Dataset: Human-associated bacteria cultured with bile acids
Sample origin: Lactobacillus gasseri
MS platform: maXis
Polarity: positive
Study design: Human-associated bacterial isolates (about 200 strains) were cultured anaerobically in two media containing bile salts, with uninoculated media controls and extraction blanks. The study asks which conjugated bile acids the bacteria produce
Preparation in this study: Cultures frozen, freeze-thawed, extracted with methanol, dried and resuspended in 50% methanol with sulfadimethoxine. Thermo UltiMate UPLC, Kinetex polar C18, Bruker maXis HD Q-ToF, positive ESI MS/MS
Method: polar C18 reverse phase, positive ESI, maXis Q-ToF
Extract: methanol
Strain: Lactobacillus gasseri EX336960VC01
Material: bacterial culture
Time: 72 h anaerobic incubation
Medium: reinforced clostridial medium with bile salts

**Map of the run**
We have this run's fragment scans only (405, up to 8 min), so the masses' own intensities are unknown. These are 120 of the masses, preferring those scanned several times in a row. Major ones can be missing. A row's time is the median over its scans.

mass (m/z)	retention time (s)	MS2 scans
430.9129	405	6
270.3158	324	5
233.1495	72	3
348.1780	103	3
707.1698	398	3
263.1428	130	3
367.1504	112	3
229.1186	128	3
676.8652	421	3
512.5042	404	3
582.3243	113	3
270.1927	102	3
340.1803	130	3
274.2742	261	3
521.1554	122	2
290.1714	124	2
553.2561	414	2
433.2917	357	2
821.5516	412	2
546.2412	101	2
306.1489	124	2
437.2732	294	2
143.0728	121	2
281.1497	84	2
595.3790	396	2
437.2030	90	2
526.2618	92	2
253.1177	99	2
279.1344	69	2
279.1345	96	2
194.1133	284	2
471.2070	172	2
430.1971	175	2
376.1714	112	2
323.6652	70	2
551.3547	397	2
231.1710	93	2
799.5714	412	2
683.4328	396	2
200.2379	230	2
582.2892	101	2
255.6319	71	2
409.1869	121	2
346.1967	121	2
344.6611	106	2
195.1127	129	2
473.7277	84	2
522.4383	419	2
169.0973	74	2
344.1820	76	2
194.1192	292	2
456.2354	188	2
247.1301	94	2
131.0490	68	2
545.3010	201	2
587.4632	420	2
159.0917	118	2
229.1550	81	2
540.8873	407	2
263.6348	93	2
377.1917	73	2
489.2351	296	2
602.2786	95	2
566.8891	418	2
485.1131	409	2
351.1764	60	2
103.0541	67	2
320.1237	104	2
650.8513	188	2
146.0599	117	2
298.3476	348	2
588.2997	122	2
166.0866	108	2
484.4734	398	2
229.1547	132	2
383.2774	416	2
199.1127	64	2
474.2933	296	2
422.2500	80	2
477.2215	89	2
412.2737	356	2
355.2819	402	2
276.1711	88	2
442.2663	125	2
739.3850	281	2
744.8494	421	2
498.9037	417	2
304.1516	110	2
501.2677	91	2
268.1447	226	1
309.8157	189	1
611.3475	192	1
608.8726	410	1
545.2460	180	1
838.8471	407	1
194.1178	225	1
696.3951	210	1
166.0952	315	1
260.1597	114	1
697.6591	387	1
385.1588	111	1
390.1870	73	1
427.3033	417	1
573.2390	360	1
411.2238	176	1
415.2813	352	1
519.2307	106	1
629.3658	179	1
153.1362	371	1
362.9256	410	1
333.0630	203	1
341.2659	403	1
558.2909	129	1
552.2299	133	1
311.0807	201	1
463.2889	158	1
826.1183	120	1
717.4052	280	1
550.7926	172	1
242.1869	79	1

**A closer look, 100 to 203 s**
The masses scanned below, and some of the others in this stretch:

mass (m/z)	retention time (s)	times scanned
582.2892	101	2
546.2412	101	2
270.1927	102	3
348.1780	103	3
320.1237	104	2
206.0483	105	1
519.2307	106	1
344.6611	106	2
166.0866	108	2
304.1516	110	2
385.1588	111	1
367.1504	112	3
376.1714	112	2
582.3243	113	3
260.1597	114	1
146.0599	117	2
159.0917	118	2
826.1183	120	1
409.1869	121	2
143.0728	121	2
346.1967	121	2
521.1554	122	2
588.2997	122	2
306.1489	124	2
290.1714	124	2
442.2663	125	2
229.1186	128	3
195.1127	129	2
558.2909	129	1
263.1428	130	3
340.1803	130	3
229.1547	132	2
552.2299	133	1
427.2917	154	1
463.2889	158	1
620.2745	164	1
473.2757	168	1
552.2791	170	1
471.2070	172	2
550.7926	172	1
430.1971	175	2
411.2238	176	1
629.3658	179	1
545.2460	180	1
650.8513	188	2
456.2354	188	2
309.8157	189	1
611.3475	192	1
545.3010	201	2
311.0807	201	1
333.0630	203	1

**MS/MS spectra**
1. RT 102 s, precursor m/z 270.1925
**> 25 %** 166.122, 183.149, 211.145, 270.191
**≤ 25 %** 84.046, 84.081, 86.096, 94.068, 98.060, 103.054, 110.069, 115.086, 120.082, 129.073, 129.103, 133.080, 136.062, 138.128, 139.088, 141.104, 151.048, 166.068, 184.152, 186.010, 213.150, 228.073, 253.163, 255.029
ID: Likely formula C12H23N5O2 ([M+H]+, ion C12H24N5O2+). Class: Carboxylic acids and derivatives.
Fragment ions:
- 84.081 C5H10N+ (C7H14N4O2 lost)
- 86.096 C5H12N+ (C7H12N4O2 lost)
- 98.060 C5H8NO+ (C7H16N4O lost)
- 103.054 C8H7+
- 115.086 C5H11N2O+ (C7H13N3O lost)
- 120.082 C8H10N+ (C4H14N4O2 lost)
- 136.062 C5H6N5+
- 138.128 C9H16N+ (C3H8N4O2 lost)
- 166.122 C10H16NO+ (C2H8N4O lost)
- 183.149 C10H19N2O+ (C2H5N3O lost)
- 211.145 C11H19N2O2+ (CH5N3 lost)
- 270.191 precursor
Candidates for C12H23N5O2 [M+H]+, with the chance of each:
- cyclo(L-Leu-Arg), CC(C)CC1NC(=O)C(CCCNC(=N)N)NC1=O (0.49)
- CCC(C)C1NC(=O)C(CCCNC(=N)N)NC1=O (in silico) (0.08)
- something else (0.43)

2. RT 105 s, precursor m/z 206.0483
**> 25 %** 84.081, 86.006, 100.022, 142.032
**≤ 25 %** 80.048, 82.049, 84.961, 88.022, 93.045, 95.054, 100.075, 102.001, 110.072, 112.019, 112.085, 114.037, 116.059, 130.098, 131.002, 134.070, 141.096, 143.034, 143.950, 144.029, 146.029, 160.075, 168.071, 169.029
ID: Likely formula C7H11NO4S ([M+H]+, ion C7H12NO4S+). Class: Carboxylic acids and derivatives.
Fragment ions:
- 84.081 C5H10N+ (C2H2O4S lost)
- 86.006 C3H4NS+ (C4H8O4 lost)
- 88.022 C3H6NS+ (C4H6O4 lost)
- 100.022 C4H6NS+ (C3H6O4 lost)
- 102.001 C3H4NOS+ (C4H8O3 lost)
- 114.037 C5H8NS+ (C2H4O4 lost)
- 142.032 C6H8NOS+ (CH2O2 + H2O lost)
- 144.029 C5H6NO4+ (C2H6S lost)
Candidates for C7H11NO4S [M+H]+, with the chance of each:
- Telmesteine, CCOC(=O)N1CSCC1C(=O)O (0.09)
- Dacisteine, CC(=O)NC(CSC(C)=O)C(=O)O (0.06)
- dimethyl 1,3-thiazolidine-2,4-dicarboxylate, COC(=O)C1CSC(C(=O)OC)N1 (0.04)
- something else (0.81)

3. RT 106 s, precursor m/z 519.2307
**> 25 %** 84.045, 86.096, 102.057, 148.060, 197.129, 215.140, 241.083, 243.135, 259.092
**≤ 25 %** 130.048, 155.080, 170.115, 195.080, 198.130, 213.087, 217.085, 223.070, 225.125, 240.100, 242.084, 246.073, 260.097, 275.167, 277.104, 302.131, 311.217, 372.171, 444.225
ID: Likely formula C21H34N4O11 ([M+H]+, ion C21H35N4O11+). Class: Polypeptides.
Fragment ions:
- 84.045 C4H6NO+
- 86.096 C5H12N+
- 148.060 C5H10NO4+
- 195.080 C14H11O+
- 197.129 C10H17N2O2+
- 213.087 C9H13N2O4+
- 215.140 C10H19N2O3+
- 217.085 C13H13O3+
- 225.125 C14H15N3+•
- 241.083 C10H13N2O5+
- 243.135 C11H19N2O4+
- 246.073 C8H12N3O6+
- 259.092 C10H15N2O6+
- 277.104 C10H17N2O7+
- 311.217 C13H31N2O6+
Candidates for C21H34N4O11 [M+H]+, with the chance of each:
- CC(C)CC(NC(=O)C(N)CCC(=O)O)C(=O)NC(CCC(=O)O)C(=O)NC(CCC(=O)O)C(=O)O (in silico) (0.09)
- CCC(C)C(NC(=O)C(N)CCC(=O)O)C(=O)NC(CCC(=O)O)C(=O)NC(CCC(=O)O)C(=O)O (in silico) (0.04)
- something else (0.87)

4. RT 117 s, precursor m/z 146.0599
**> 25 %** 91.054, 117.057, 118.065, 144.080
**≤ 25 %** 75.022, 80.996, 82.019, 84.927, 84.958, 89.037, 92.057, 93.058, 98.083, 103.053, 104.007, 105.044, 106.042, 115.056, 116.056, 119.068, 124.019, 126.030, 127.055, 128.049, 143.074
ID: The ion is C9H8NO+. Class: Indoles and derivatives.
Fragment ions:
- 91.054 C7H7+ (C2HNO lost)
- 117.057 C8H7N+•
- 118.065 C8H8N+ (CO lost)
- 128.049 C9H6N+ (H2O lost)

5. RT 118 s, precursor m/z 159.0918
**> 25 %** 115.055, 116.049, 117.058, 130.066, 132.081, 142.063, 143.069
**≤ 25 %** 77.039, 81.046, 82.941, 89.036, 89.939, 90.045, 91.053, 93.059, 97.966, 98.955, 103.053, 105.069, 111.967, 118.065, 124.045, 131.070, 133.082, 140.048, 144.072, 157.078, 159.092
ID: The ion is C10H11N2+. Class: Indoles and derivatives.
Fragment ions:
- 77.039 C6H5+ (C4H6N2 lost)
- 91.053 C7H7+ (C3H4N2 lost)
- 103.053 C8H7+ (C2H4N2 lost)
- 105.069 C8H9+ (C2H2N2 lost)
- 115.055 C9H7+ (CH4N2 lost)
- 116.049 C8H6N+ (C2H5N lost)
- 117.058 C8H7N+•
- 118.065 C8H8N+ (C2H3N lost)
- 130.066 C9H8N+ (CH3N lost)
- 132.081 C9H10N+ (HCN lost)
- 159.092 precursor

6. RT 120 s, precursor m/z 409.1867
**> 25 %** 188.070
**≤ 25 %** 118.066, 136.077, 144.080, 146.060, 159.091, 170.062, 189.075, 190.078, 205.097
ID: The ion is C22H25N4O4+. Class: Indoles and derivatives.
Fragment ions:
- 146.060 C9H8NO+
- 188.070 C11H10NO2+
- 205.097 C11H13N2O2+

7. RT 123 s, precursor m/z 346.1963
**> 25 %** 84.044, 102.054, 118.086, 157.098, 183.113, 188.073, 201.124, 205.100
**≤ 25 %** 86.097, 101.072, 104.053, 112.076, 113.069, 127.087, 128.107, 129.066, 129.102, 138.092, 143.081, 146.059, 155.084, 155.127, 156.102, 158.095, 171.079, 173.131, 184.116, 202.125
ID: Likely formula C15H27N3O6 ([M+H]+, ion C15H28N3O6+).
Fragment ions:
- 84.044 C4H6NO+
- 86.097 C5H12N+
- 101.072 C4H9N2O+
- 102.054 C4H8NO2+
- 112.076 C6H10NO+
- 118.086 C5H12NO2+
- 127.087 C6H11N2O+
- 128.107 C7H14NO+
- 129.066 C5H9N2O2+
- 129.102 C6H13N2O+
- 143.081 C6H11N2O2+
- 156.102 C8H14NO2+ (C7H14N2O4 lost)
- 157.098 C7H13N2O2+ (C8H15NO4 lost)
- 171.079 C10H9N3+•
- 183.113 C9H15N2O2+ (C6H13NO4 lost)
- 201.124 C9H17N2O3+ (C6H11NO3 lost)

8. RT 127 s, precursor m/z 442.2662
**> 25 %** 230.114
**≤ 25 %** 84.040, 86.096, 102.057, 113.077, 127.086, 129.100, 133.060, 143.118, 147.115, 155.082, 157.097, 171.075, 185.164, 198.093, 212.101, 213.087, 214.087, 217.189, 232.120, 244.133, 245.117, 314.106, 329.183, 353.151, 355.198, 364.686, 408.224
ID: Likely formula C20H35N5O6 ([M+H]+, ion C20H36N5O6+).
Fragment ions:
- 86.096 C5H12N+
- 127.086 C6H11N2O+
- 133.060 C4H9N2O3+
- 143.118 C7H15N2O+
- 155.082 C7H11N2O2+
- 213.087 C9H13N2O4+
- 214.087 C13H12NO2+
- 230.114 C9H16N3O4+
Candidates for C20H35N5O6 [M+H]+, with the chance of each:
- CC(C)CC(N)C(=O)NC(C(=O)N1CCCC1C(=O)NC(CC(N)=O)C(=O)O)C(C)C (in silico) (0.09)
- CCC(C)C(N)C(=O)NC(C(=O)N1CCCC1C(=O)NC(CC(N)=O)C(=O)O)C(C)C (in silico) (0.06)
- something else (0.85)

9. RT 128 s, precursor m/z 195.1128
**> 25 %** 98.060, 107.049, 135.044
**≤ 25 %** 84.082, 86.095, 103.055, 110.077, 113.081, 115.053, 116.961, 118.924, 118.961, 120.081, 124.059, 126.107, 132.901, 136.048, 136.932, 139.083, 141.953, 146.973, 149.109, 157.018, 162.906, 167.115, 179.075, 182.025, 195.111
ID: The ion is C10H15N2O2+. A better scan would help confirm this.
Fragment ions:
- 86.095 C5H12N+ (C5H3NO2 lost)
- 98.060 C5H8NO+ (C5H7NO lost)
- 103.055 C8H7+ (C2H8N2O2 lost)
- 107.049 C7H7O+ (C3H8N2O lost)
- 120.081 C8H10N+ (C2H5NO2 lost)
- 135.044 C8H7O2+ (C2H8N2 lost)
- 195.111 precursor

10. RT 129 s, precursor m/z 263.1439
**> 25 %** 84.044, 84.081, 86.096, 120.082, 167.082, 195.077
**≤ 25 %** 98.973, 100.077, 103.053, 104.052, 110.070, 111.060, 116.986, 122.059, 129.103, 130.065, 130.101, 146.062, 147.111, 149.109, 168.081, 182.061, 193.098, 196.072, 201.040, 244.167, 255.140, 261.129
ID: Likely formula C11H22N2O3S ([M+H]+, ion C11H23N2O3S+). Class: Carboxylic acids and derivatives. A better scan would help confirm this.
Fragment ions:
- 84.044 C4H6NO+ (C7H17NO2S lost)
- 84.081 C5H10N+ (C6H13NO3S lost)
- 86.096 C5H12N+ (C6H11NO3S lost)
- 129.103 C6H13N2O+ (C5H10O2S lost)
- 130.065 C9H8N+
- 167.082 C8H11N2O2+
Candidates for C11H22N2O3S [M+H]+, with the chance of each:
- Leu-met, CSCCC(NC(=O)C(N)CC(C)C)C(=O)O (0.15)
- H-Ile-Met-OH, CCC(C)C(N)C(=O)NC(CCSC)C(=O)O (0.05)
- something else (0.80)

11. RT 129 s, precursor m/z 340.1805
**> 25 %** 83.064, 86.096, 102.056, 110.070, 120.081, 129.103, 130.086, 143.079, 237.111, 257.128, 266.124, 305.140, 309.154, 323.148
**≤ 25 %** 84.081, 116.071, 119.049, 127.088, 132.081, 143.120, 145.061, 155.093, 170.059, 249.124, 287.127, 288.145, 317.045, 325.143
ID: Low-mass fragments fit 132.081 C9H10N+, 129.103 C6H13N2O+, 120.081 C8H10N+, 116.071 C5H10NO2+, 86.096 C5H12N+, 84.081 C5H10N+.

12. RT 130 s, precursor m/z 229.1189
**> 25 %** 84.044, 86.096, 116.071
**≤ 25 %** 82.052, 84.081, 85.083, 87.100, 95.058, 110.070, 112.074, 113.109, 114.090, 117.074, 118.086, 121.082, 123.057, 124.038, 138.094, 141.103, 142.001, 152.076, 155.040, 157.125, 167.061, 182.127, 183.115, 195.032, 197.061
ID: Likely formula C10H16N2O4 ([M+H]+, ion C10H17N2O4+). Class: Carboxylic acids and derivatives.
Fragment ions:
- 84.044 C4H6NO+ (C6H11NO3 lost)
- 84.081 C5H10N+ (C5H7NO4 lost)
- 86.096 C5H12N+ (C5H5NO4 lost)
- 116.071 C5H10NO2+ (C5H7NO2 lost)
- 141.103 C7H13N2O+ (C3H4O3 lost)

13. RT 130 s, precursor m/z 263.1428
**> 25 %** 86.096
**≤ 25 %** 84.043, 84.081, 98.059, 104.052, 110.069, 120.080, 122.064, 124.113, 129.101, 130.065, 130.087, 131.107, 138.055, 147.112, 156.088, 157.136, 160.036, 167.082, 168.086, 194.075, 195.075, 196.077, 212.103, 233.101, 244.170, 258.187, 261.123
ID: Likely formula C11H22N2O3S ([M+H]+, ion C11H23N2O3S+). Class: Carboxylic acids and derivatives.
Fragment ions:
- 84.081 C5H10N+ (C6H13NO3S lost)
- 86.096 C5H12N+ (C6H11NO3S lost)
- 98.059 C5H8NO+ (C6H15NO2S lost)
- 104.052 C4H10NS+ (C7H13NO3 lost)
- 122.064 C4H12NOS+ (C7H11NO2 lost)
- 124.113 C8H14N+ (C3H9NO3S lost)
- 129.101 C6H13N2O+ (C5H10O2S lost)
- 130.087 C6H12NO2+ (C5H11NOS lost)
- 138.055 C7H8NO2+
- 147.112 C6H15N2O2+ (C5H8OS lost)
- 167.082 C8H11N2O2+

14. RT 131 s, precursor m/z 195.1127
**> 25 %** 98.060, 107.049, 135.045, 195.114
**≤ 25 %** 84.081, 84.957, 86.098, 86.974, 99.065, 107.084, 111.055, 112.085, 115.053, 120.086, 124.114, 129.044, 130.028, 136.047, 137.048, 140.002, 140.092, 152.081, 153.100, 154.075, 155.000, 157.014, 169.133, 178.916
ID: The ion is C10H15N2O2+.
Fragment ions:
- 84.081 C5H10N+ (C5H5NO2 lost)
- 98.060 C5H8NO+ (C5H7NO lost)
- 107.049 C7H7O+ (C3H8N2O lost)
- 111.055 C5H7N2O+ (C5H8O lost)
- 135.045 C8H7O2+ (C2H8N2 lost)
- 195.114 precursor

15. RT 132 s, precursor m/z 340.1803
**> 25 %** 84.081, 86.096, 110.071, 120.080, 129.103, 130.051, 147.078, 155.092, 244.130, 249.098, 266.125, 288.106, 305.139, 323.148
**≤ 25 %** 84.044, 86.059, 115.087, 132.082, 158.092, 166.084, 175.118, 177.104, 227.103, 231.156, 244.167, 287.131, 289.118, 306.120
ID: Low-mass fragments fit 158.092 C6H12N3O2+, 155.092 C6H11N4O+, 130.051 C5H8NO3+, 129.103 C6H13N2O+, 120.080 C8H10N+, 115.087 C5H11N2O+, 86.096 C5H12N+, 86.059 C4H8NO+, 84.081 C5H10N+, 84.044 C4H6NO+.

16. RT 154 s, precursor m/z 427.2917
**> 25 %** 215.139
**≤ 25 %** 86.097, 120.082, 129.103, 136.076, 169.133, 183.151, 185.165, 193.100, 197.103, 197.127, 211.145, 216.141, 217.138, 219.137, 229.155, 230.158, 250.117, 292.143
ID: Likely formula C21H38N4O5 ([M+H]+, ion C21H39N4O5+). Class: Polypeptides.
Fragment ions:
- 86.097 C5H12N+
- 136.076 C8H10NO+
- 169.133 C9H17N2O+
- 185.165 C10H21N2O+
- 215.139 C10H19N2O3+
- 229.155 C11H21N2O3+ (C10H18N2O2 lost)
Candidates for C21H38N4O5 [M+H]+, with the chance of each:
- CC(C)CC(NC(=O)C(N)C(C)C)C(=O)N1CCCC1C(=O)NC(C(=O)O)C(C)C (0.07)
- CCC(C)C(NC(=O)C(N)C(C)C)C(=O)N1CCCC1C(=O)NC(C(=O)O)C(C)C (in silico) (0.03)
- CC(C)CC(N)C(=O)NC(C(=O)N1CCCC1C(=O)NC(C(=O)O)C(C)C)C(C)C (in silico) (0.03)
- something else (0.87)

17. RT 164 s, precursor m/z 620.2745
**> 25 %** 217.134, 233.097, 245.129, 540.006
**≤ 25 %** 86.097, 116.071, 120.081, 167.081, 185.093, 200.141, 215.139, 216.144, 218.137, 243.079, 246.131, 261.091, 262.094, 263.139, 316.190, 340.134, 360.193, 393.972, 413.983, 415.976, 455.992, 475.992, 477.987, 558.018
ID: Likely formula C29H41N5O8S ([M+H]+, ion C29H42N5O8S+). Class: Polypeptides.
Fragment ions:
- 86.097 C5H12N+
- 116.071 C5H10NO2+
- 120.081 C8H10N+
- 185.093 C8H13N2O3+
- 215.139 C10H19N2O3+
- 217.134 C13H17N2O+
- 243.079 C10H15N2O3S+
- 245.129 C14H17N2O2+
- 263.139 C14H19N2O3+
- 316.190 C19H26NO3+
Candidates for C29H41N5O8S [M+H]+, with the chance of each:
- CSCCC(NC(=O)C(N)CCC(=O)O)C(=O)N1CCCC1C(=O)NC(Cc1ccccc1)C(=O)N1CCCC1C(=O)O (in silico) (0.23)
- something else (0.77)

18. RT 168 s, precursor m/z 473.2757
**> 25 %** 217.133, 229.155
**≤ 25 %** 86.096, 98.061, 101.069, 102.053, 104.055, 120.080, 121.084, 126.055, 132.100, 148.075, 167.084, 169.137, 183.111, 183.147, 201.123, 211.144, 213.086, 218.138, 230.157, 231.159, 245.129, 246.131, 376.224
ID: Likely formula C25H36N4O5 ([M+H]+, ion C25H37N4O5+). Class: Polypeptides.
Fragment ions:
- 86.096 C5H12N+
- 120.080 C8H10N+
- 201.123 C9H17N2O3+
- 217.133 C13H17N2O+
- 229.155 C11H21N2O3+
- 245.129 C14H17N2O2+
Candidates for C25H36N4O5 [M+H]+, with the chance of each:
- CCC(C)C(NC(=O)C1CCCN1C(=O)C(Cc1ccccc1)NC(=O)C1CCCN1)C(=O)O (in silico) (0.19)
- CC(C)CC(NC(=O)C1CCCN1C(=O)C(Cc1ccccc1)NC(=O)C1CCCN1)C(=O)O (in silico) (0.03)
- something else (0.78)

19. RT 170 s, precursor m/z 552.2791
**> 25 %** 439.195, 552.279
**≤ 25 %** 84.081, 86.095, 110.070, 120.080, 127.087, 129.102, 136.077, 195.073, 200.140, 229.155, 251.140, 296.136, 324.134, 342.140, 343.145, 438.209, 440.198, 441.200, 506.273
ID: Likely formula C27H39N5O6 ([M+Na]+, ion C27H39N5NaO6+). Class: Polypeptides.
Fragment ions:
- 120.080 C8H10N+
- 129.102 C6H13N2O+
- 229.155 C11H21N2O3+
- 324.134 C18H18N3O3+
- 438.209 C21H29N5NaO4+ (C6H10O2 lost)
- 552.279 precursor
Candidates for C27H39N5O6 [M+Na]+, with the chance of each:
- CCC(C)C(NC(=O)C1CCCN1C(=O)C(Cc1ccccc1)NC(=O)C1CCCN1C(=O)CN)C(=O)O (0.48)
- CC(C)CC(NC(=O)C1CCCN1C(=O)C(Cc1ccccc1)NC(=O)C1CCCN1C(=O)CN)C(=O)O (0.11)
- something else (0.41)

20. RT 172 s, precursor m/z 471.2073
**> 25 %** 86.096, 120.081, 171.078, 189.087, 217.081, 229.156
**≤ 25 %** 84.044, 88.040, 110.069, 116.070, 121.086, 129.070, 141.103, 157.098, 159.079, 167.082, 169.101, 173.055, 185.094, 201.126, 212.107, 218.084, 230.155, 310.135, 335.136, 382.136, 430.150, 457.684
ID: Low-mass fragments fit 173.055 C6H9N2O4+, 169.101 C13H13+, 129.070 C10H9+, 120.081 C8H10N+, 116.070 C5H10NO2+, 86.096 C5H12N+, 84.044 C4H6NO+.

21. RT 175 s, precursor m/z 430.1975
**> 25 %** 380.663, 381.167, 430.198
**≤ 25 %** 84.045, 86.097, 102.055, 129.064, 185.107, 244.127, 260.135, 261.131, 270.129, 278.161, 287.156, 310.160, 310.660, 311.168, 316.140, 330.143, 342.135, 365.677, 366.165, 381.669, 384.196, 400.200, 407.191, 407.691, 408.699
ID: Low-mass fragments fit 102.055 C4H8NO2+, 86.097 C5H12N+, 84.045 C4H6NO+.

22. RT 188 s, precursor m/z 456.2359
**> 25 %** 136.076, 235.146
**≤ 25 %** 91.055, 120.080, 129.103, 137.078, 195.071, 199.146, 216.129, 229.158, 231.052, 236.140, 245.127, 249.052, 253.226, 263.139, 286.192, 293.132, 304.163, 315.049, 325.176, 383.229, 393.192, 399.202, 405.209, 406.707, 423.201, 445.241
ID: Low-mass fragments fit 136.076 C8H10NO+, 129.103 C6H13N2O+, 120.080 C8H10N+, 91.055 C7H7+.

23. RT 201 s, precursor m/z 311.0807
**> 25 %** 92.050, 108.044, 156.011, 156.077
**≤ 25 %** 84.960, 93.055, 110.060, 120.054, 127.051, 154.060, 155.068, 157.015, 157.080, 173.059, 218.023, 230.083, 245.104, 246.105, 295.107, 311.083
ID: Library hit: Sulfadimethoxine; C12H14N4O4S; [M+H]+; COc1cc(NS(=O)(=O)c2ccc(N)cc2)nc(OC)n1. The isomer Sulfadoxine (COc1ncnc(NS(=O)(=O)c2ccc(N)cc2)c1OC) fits about as well. Class: Benzenoids / Benzene and substituted derivatives.
Fragment ions:
- 92.050 C6H6N+
- 108.044 C6H6NO+
- 110.060 C6H8NO+
- 127.051 C5H7N2O2+ (C7H8N2O2S lost)
- 156.011 C6H6NO2S+ (C6H9N3O2 lost)
- 156.077 C6H10N3O2+ (C6H5NO2S lost)
- 218.023 C6H8N3O4S+ (C6H7N lost)
- 245.104 C12H13N4O2+ (H2O2S lost)
- 311.083 precursor

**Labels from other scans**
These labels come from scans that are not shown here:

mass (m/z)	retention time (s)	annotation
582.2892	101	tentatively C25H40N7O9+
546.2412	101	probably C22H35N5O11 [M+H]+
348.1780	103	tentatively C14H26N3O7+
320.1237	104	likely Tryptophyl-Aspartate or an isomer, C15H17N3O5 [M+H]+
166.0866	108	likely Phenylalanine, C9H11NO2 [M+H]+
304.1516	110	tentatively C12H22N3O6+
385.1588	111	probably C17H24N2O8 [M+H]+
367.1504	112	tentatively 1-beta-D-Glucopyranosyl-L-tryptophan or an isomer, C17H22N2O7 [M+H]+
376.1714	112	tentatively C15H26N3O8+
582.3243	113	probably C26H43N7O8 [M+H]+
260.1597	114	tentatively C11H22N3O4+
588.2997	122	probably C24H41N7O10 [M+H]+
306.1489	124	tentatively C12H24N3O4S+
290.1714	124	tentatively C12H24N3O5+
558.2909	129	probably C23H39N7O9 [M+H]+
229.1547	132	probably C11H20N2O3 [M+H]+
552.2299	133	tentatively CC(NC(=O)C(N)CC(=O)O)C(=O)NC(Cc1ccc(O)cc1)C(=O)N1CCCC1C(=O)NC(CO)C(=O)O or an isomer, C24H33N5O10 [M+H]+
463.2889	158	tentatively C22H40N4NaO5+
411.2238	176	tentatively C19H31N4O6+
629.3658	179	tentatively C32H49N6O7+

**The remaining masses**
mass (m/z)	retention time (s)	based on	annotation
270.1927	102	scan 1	probably C12H23N5O2 [M+H]+
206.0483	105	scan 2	probably C7H11NO4S [M+H]+
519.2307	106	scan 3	probably C21H34N4O11 [M+H]+
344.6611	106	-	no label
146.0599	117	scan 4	C9H8NO+
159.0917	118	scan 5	C10H11N2+
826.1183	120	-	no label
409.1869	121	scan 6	C22H25N4O4+
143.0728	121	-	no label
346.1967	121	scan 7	probably C15H27N3O6 [M+H]+
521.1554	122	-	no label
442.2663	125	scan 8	probably C20H35N5O6 [M+H]+
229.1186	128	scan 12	probably C10H16N2O4 [M+H]+
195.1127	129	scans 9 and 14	probably C10H15N2O2+
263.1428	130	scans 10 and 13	probably C11H22N2O3S [M+H]+
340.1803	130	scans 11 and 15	no label
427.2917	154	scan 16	probably C21H38N4O5 [M+H]+
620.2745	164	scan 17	probably C29H41N5O8S [M+H]+
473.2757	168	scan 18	probably C25H36N4O5 [M+H]+
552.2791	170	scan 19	probably C27H39N5O6 [M+Na]+
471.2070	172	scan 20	no label
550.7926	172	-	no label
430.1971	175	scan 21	no label
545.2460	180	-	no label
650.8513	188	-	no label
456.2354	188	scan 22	no label
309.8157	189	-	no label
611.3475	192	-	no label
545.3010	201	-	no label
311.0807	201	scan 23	putatively Sulfadimethoxine or an isomer, C12H14N4O4S [M+H]+, often an added standard
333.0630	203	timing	probably [M+Na]+ of the molecule that gives 311.0807 (putatively Sulfadimethoxine or an isomer), often an added standard

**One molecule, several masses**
- At 201 s, 2 masses probably come from one molecule, putatively Sulfadimethoxine or an isomer (C12H14N4O4S), often an added standard: 311.0807 [M+H]+ and 333.0630 [M+Na]+.